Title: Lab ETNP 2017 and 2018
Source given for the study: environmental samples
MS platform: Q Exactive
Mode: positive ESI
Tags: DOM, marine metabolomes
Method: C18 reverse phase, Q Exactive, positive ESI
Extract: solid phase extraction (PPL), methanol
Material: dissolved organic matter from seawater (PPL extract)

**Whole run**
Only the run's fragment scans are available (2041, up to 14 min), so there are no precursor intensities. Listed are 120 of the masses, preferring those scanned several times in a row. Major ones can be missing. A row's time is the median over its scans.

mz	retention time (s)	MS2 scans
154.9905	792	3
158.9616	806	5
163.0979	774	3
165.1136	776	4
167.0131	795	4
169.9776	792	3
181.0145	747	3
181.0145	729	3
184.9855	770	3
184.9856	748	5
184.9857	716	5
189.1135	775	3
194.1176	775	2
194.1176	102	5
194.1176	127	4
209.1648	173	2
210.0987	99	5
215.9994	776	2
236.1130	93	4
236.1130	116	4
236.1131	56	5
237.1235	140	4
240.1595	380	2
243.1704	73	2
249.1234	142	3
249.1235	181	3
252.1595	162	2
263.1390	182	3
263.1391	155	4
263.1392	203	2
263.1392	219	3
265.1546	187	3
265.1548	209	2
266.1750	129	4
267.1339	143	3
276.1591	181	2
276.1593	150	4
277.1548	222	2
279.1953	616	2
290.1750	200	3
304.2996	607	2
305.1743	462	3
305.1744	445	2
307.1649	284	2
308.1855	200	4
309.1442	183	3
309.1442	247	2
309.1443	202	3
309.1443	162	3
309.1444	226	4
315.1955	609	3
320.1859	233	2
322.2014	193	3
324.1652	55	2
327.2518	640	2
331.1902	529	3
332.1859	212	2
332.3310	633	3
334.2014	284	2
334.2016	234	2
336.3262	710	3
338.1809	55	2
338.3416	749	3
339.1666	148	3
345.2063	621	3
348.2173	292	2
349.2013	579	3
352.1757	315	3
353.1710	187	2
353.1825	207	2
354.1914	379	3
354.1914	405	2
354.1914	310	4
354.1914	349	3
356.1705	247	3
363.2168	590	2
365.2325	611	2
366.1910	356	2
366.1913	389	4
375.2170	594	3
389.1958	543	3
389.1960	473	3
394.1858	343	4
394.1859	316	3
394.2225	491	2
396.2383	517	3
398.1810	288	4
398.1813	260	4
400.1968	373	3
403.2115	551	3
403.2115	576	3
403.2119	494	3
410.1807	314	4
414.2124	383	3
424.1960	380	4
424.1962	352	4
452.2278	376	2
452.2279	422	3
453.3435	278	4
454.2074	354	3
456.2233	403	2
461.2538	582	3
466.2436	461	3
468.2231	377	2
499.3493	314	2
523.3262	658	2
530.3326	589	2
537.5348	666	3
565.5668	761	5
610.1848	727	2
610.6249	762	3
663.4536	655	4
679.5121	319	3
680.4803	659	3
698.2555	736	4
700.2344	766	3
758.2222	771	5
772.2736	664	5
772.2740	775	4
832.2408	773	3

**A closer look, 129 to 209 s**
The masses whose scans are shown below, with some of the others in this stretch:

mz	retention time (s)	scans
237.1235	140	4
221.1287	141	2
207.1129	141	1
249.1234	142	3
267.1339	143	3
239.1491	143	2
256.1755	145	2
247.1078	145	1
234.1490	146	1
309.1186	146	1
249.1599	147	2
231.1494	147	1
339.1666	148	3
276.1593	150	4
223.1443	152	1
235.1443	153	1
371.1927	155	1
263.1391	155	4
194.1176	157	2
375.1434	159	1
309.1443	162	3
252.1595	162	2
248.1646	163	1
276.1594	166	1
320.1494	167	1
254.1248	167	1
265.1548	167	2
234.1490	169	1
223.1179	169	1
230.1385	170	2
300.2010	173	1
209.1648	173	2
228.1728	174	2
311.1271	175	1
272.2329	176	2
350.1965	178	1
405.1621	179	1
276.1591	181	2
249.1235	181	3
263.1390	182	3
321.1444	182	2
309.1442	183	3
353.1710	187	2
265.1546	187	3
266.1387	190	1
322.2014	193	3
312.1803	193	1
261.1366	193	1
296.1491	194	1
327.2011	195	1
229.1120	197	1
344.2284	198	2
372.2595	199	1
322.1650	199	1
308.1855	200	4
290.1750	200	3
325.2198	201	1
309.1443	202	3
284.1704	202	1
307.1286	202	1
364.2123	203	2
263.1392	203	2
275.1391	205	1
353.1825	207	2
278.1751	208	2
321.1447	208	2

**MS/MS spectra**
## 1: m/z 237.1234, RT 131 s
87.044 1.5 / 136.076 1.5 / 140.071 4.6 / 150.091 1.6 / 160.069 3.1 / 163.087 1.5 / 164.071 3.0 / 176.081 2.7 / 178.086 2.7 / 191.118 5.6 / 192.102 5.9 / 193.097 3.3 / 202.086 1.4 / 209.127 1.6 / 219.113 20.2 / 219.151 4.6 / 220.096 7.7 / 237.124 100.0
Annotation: Ion formula C12H17N2O3+; adduct and structure open.
Fragment ions:
  237.124 = C12H17N2O3+ precursor
  220.096 = C12H14NO3+
  219.113 = C12H15N2O2+
  209.127 = C11H17N2O2+
  202.086 = C12H12NO2+
  193.097 = C10H13N2O2+
  192.102 = C11H14NO2+
  191.118 = C11H15N2O+
  178.086 = C10H12NO2+
  164.071 = C9H10NO2+
  163.087 = C9H11N2O+
  150.091 = C9H12NO+
  140.071 = C7H10NO2+
  136.076 = C8H10NO+
  87.044 = C4H7O2+

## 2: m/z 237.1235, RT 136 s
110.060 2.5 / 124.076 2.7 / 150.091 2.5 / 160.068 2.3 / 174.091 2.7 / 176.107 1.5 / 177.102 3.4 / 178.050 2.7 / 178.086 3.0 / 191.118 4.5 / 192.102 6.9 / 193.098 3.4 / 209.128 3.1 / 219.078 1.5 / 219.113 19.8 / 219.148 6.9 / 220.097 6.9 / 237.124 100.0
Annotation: Ion formula C12H17N2O3+; adduct and structure open.
Fragment ions:
  237.124 = C12H17N2O3+ precursor
  220.097 = C12H14NO3+
  219.113 = C12H15N2O2+
  209.128 = C11H17N2O2+
  193.098 = C10H13N2O2+
  192.102 = C11H14NO2+
  191.118 = C11H15N2O+
  178.086 = C10H12NO2+
  178.050 = C9H8NO3+
  177.102 = C10H13N2O+
  176.107 = C11H14NO+
  174.091 = C11H12NO+
  150.091 = C9H12NO+
  124.076 = C7H10NO+
  110.060 = C6H8NO+

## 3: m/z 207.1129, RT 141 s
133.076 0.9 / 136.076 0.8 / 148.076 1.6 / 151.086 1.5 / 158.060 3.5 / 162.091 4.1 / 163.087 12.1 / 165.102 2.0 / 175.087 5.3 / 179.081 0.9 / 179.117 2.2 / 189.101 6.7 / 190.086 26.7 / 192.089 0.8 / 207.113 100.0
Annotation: Ion formula C11H15N2O2+; adduct and structure open.
Fragment ions:
  207.113 = C11H15N2O2+ precursor
  190.086 = C11H12NO2+
  179.117 = C10H15N2O+
  175.087 = C10H11N2O+
  165.102 = C9H13N2O+
  163.087 = C9H11N2O+
  162.091 = C10H12NO+
  158.060 = C10H8NO+
  151.086 = C8H11N2O+
  148.076 = C9H10NO+

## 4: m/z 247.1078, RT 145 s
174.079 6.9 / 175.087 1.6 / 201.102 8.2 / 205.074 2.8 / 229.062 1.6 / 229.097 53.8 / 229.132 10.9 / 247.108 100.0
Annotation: C13H15N2O3+; most likely C13H14N2O3 as [M+H]+. No structure assigned.
Fragment ions:
  247.108 = C13H15N2O3+ precursor
  229.097 = C13H13N2O2+
  201.102 = C12H13N2O+
  174.079 = C10H10N2O+•

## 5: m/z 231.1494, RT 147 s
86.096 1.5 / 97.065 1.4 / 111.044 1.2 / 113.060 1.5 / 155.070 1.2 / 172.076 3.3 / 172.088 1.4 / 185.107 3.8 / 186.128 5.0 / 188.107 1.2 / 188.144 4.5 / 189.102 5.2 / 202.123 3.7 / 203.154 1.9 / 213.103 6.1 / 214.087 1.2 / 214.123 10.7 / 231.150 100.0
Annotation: Ion formula C14H19N2O+; adduct and structure open.
Fragment ions:
  231.150 = C14H19N2O+ precursor
  214.123 = C14H16NO+
  203.154 = C13H19N2+
  202.123 = C13H16NO+
  189.102 = C11H13N2O+
  188.144 = C13H18N+
  188.107 = C12H14NO+
  186.128 = C13H16N+
  185.107 = C12H13N2+
  172.088 = C12H12O+•
  172.076 = C11H10NO+
  97.065 = C6H9O+
  86.096 = C5H12N+

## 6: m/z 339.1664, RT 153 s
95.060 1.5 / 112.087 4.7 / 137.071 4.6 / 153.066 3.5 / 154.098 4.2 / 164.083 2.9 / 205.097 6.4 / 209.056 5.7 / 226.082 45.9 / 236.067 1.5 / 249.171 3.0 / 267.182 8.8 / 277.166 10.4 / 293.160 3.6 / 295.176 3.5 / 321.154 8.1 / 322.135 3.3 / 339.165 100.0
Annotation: Ion formula probably C15H23N4O5+.
Fragment ions:
  339.165 = C15H23N4O5+ precursor
  295.176 = C14H23N4O3+
  293.160 = C14H21N4O3+
  277.166 = C14H21N4O2+
  267.182 = C13H23N4O2+
  249.171 = C13H21N4O+
  226.082 = C9H12N3O4+
  209.056 = C9H9N2O4+
  205.097 = C11H13N2O2+
  164.083 = C8H10N3O+
  154.098 = C7H12N3O+
  153.066 = C7H9N2O2+
  137.071 = C7H9N2O+
  112.087 = C5H10N3+

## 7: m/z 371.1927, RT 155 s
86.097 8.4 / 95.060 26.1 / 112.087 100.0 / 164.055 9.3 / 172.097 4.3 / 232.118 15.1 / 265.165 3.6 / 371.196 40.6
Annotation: Level 4: C16H26N4O6 | [M+H]+.
Fragment ions:
  371.196 = C16H27N4O6+ precursor
  232.118 = C10H18NO5+
  172.097 = C8H14NO3+
  164.055 = C5H10NO5+
  112.087 = C5H10N3+
  95.060 = C5H7N2+
  86.097 = C5H12N+

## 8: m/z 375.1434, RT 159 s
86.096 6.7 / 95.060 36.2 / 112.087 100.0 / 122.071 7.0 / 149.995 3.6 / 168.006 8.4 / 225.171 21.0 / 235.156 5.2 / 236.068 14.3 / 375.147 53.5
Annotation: By mass alone: 122.071 C6H8N3+, 112.087 C5H10N3+, 95.060 C5H7N2+, 86.096 C5H12N+.

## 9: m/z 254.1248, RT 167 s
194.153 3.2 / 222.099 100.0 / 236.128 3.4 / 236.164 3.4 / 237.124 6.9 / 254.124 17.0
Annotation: Losses from the precursor: CH4O to 222.099.

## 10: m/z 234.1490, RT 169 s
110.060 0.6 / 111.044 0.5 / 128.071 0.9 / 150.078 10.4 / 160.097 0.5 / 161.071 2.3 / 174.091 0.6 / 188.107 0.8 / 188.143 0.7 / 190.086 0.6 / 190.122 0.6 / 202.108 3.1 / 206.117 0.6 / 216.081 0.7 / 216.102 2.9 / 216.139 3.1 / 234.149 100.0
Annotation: Ion formula probably C14H20NO2+. A better scan would help confirm this.

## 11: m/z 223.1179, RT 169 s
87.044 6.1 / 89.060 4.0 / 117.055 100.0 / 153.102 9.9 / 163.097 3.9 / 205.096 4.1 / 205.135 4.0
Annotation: C9H19O6+; most likely C9H18O6 as [M+H]+. No structure assigned.
Fragment ions:
  117.055 = C5H9O3+
  89.060 = C4H9O2+
  87.044 = C4H7O2+
Possible structures for C9H18O6 [M+H]+ (probability):
  methyl 2-[2-[2-(2-hydroxyethoxy)ethoxy]ethoxy]acetate, COC(=O)COCCOCCOCCO 22%
  2-[2-(2-hydroxyethoxy)ethoxy]ethyl 2-methoxyacetate, COCC(=O)OCCOCCOCCO 12%
  none of these 66%

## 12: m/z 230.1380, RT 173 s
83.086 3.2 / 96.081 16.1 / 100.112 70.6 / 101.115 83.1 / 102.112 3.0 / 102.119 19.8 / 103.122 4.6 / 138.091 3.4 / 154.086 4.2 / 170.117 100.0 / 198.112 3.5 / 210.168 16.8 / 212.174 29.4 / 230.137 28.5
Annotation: C11H20NO4+; most likely C11H19NO4 as [M+H]+. No structure assigned.
Fragment ions:
  230.137 = C11H20NO4+ precursor
  170.117 = C9H16NO2+
  154.086 = C8H12NO2+
  100.112 = C6H14N+
  96.081 = C6H10N+

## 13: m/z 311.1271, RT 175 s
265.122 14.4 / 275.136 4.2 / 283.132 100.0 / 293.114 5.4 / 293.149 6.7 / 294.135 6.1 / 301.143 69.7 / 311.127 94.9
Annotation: Ion formula C19H19O4+; adduct and structure open.
Fragment ions:
  311.127 = C19H19O4+ precursor
  283.132 = C18H19O3+
  265.122 = C18H17O2+

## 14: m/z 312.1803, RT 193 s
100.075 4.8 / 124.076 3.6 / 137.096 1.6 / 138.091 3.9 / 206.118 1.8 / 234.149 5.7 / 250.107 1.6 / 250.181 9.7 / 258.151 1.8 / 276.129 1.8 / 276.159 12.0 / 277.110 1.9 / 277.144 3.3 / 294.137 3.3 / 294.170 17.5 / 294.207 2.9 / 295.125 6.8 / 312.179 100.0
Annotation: Best formula C16H25NO5 as [M+H]+; not identified further.
Fragment ions:
  312.179 = C16H26NO5+ precursor
  294.170 = C16H24NO4+
  277.144 = C16H21O4+
  276.159 = C16H22NO3+
  250.181 = C15H24NO2+
  250.107 = C13H16NO4+
  234.149 = C14H20NO2+
  206.118 = C12H16NO2+
  138.091 = C8H12NO+
  137.096 = C9H13O+
  124.076 = C7H10NO+
  100.075 = C5H10NO+

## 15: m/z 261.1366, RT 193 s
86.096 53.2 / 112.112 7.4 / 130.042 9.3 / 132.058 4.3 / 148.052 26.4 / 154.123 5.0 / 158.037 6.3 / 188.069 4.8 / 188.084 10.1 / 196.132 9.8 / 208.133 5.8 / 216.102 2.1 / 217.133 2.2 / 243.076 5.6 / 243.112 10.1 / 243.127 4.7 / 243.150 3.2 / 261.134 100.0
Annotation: By mass alone: 154.123 C9H16NO+, 112.112 C7H14N+, 86.096 C5H12N+.

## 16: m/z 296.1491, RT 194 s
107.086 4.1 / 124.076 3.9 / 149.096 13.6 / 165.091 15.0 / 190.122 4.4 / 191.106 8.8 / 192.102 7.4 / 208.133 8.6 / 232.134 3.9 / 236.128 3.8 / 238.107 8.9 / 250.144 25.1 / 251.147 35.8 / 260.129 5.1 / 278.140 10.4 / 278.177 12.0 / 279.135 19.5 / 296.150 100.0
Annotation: C15H22NO5+; most likely C15H21NO5 as [M+H]+. No structure assigned.
Fragment ions:
  296.150 = C15H22NO5+ precursor
  250.144 = C14H20NO3+
  238.107 = C12H16NO4+
  236.128 = C13H18NO3+
  208.133 = C12H18NO2+
  192.102 = C11H14NO2+
  191.106 = C12H15O2+
  190.122 = C12H16NO+
  165.091 = C10H13O2+
  149.096 = C10H13O+
  124.076 = C7H10NO+
  107.086 = C8H11+

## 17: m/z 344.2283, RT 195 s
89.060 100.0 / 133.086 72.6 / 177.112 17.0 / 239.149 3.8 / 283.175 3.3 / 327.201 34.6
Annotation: [M+NH4]+ of C14H30O8: heptaethylene glycol, OCCOCCOCCOCCOCCOCCOCCO. Class: Organooxygen compounds.
Fragment ions:
  327.201 = C14H31O8+
  177.112 = C8H17O4+
  133.086 = C6H13O3+
  89.060 = C4H9O2+
Possible structures for C14H30O8 [M+NH4]+ (probability):
  heptaethylene glycol, OCCOCCOCCOCCOCCOCCOCCO 96%
  none of these 4%

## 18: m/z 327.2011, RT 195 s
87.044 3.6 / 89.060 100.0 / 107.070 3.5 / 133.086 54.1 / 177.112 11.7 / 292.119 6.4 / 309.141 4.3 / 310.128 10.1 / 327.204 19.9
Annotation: Elutes with scan 17, and the two masses fit one molecule, C14H30O8, as [M+NH4]+ there and [M+H]+ here. [M+H]+ of C14H30O8; a weak lead is heptaethylene glycol, OCCOCCOCCOCCOCCOCCOCCO or something close to it.
Fragment ions:
  327.204 = C14H31O8+ precursor
  177.112 = C8H17O4+
  133.086 = C6H13O3+
  89.060 = C4H9O2+
Possible structures for C14H30O8 [M+H]+ (probability):
  heptaethylene glycol, OCCOCCOCCOCCOCCOCCOCCO 14%
  none of these 86%

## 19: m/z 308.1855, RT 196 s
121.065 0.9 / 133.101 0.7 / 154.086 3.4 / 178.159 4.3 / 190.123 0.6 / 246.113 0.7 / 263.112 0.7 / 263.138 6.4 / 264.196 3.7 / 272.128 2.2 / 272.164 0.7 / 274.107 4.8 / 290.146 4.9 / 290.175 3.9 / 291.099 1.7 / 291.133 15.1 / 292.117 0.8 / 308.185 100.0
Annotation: Ion formula probably C17H26NO4+. A better scan would help confirm this.

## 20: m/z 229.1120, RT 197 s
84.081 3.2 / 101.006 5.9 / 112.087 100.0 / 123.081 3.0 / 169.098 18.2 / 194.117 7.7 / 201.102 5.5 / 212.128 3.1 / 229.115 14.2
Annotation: By mass alone: 112.087 C5H10N3+. Candidate ion formulas, none certain: C9H17N4OS+, score 0.20.

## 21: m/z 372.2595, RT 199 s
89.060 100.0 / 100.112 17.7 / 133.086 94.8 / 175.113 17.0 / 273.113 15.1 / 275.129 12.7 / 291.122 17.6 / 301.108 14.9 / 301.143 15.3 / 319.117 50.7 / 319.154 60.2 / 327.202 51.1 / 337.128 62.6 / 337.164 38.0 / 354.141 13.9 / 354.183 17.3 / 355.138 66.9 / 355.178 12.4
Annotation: Losses from the precursor: C2H7N to 327.202. By mass alone: 133.086 C6H13O3+, 100.112 C6H14N+, 89.060 C4H9O2+.

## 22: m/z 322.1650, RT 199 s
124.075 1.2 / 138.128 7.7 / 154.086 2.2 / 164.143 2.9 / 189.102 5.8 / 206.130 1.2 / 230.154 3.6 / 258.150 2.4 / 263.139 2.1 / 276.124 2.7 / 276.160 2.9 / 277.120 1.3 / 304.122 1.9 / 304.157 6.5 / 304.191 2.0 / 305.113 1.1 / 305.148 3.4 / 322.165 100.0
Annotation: Ion formula probably C17H24NO5+.

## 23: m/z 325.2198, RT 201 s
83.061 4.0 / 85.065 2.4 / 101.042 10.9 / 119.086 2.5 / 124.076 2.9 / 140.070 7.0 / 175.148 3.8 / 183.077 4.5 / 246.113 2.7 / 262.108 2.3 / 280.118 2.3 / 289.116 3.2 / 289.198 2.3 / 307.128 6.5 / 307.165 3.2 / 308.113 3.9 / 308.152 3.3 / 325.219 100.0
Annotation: Losses from the precursor: 2 H2O to 289.198. By mass alone: 124.076 C7H10NO+, 119.086 C9H11+, 85.065 C5H9O+, 83.061 C4H7N2+.

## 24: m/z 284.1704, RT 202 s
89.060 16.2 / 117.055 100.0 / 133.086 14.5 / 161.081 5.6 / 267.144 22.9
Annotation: [M+NH4]+ of C11H22O7; best candidate, uncertain: COC(=O)COCCOCCOCCOCCO.
Fragment ions:
  267.144 = C11H23O7+
  133.086 = C6H13O3+
  117.055 = C5H9O3+
  89.060 = C4H9O2+
Possible structures for C11H22O7 [M+NH4]+ (probability):
  COC(=O)COCCOCCOCCOCCO 69%
  none of these 31%

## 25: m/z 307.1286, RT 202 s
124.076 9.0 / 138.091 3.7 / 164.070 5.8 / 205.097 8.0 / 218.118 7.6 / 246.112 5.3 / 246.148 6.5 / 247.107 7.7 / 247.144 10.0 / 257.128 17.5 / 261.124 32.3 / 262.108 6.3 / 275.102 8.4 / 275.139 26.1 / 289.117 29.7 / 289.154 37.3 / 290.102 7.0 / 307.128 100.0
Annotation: Ion formula probably C15H19N2O5+.
Fragment ions:
  307.128 = C15H19N2O5+ precursor
  290.102 = C15H16NO5+
  289.117 = C15H17N2O4+
  275.102 = C14H15N2O4+
  262.108 = C14H16NO4+
  261.124 = C14H17N2O3+
  247.107 = C13H15N2O3+
  246.112 = C14H16NO3+
  218.118 = C13H16NO2+
  205.097 = C11H13N2O2+
  164.070 = C9H10NO2+
  138.091 = C8H12NO+
  124.076 = C7H10NO+
Possible structures for C15H18N2O5 [M+H]+ (probability):
  COc1ccc(CCN2C(=O)NC(CCC(=O)O)C2=O)cc1 29%
  none of these 71%

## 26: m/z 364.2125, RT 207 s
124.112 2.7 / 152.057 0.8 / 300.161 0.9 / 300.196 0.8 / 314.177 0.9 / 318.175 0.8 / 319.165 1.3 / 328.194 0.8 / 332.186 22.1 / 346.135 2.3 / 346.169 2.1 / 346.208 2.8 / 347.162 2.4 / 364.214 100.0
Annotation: C20H30NO5+; most likely C20H29NO5 as [M+H]+. No structure assigned.
Fragment ions:
  364.214 = C20H30NO5+ precursor
  332.186 = C19H26NO4+
  124.112 = C8H14N+

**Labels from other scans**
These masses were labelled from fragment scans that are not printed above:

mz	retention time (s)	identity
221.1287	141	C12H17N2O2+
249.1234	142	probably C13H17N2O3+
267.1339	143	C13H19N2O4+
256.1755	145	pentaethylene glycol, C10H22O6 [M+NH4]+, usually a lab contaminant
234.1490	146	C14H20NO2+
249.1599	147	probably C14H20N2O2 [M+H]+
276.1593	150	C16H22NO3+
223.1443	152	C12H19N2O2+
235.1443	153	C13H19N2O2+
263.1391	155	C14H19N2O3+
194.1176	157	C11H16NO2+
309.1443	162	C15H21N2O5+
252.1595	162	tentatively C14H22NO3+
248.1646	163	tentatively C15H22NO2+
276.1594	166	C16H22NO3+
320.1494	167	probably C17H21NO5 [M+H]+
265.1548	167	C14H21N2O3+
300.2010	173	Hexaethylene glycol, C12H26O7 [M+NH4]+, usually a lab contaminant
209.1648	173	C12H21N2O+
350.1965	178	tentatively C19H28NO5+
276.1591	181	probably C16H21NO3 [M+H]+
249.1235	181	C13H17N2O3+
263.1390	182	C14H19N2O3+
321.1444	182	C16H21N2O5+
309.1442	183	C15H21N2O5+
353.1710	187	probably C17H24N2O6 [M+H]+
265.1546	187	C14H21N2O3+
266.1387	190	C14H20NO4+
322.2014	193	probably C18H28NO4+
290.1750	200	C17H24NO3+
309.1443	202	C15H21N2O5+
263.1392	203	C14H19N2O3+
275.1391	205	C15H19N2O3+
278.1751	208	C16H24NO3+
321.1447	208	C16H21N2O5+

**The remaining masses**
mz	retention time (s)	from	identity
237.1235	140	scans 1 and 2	C12H17N2O3+
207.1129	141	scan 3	C11H15N2O2+
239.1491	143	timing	probably [M+H]+ of the molecule that gives 256.1755 (pentaethylene glycol), usually a lab contaminant
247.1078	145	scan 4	probably C13H14N2O3 [M+H]+
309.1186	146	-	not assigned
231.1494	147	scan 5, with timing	probably [M+H-H2O]+ of the molecule that gives 249.1599 (C14H20N2O2)
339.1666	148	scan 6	tentatively C15H23N4O5+
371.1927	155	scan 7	probably C16H26N4O6 [M+H]+
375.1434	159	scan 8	not assigned
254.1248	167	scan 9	not assigned
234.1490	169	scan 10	tentatively C14H20NO2+
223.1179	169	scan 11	probably C9H18O6 [M+H]+
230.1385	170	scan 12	probably C11H19NO4 [M+H]+
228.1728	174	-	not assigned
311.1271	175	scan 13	C19H19O4+
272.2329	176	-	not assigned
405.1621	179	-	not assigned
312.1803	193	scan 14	probably C16H25NO5 [M+H]+
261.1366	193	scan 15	not assigned
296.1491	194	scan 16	probably C15H21NO5 [M+H]+
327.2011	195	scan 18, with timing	probably [M+H]+ of the molecule that gives 344.2284 (heptaethylene glycol), usually a lab contaminant
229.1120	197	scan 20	not assigned
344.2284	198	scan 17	heptaethylene glycol, C14H30O8 [M+NH4]+, usually a lab contaminant
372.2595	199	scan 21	not assigned
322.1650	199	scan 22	tentatively C17H24NO5+
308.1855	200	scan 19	tentatively C17H26NO4+
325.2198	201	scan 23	not assigned
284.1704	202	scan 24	tentatively COC(=O)COCCOCCOCCOCCO, C11H22O7 [M+NH4]+, usually a lab contaminant
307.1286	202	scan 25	tentatively C15H19N2O5+
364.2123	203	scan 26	probably C20H29NO5 [M+H]+
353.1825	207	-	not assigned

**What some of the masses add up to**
- At 145 s, 2 masses probably come from one molecule, pentaethylene glycol (C10H22O6), usually a lab contaminant: 256.1755 [M+NH4]+ and 239.1491 [M+H]+.
- At 147 s, 2 masses probably come from one molecule, C14H20N2O2: 249.1599 [M+H]+ and 231.1494 [M+H-H2O]+.
- At 198 s, 2 masses probably come from one molecule, heptaethylene glycol (C14H30O8), usually a lab contaminant: 344.2284 [M+NH4]+ and 327.2011 [M+H]+.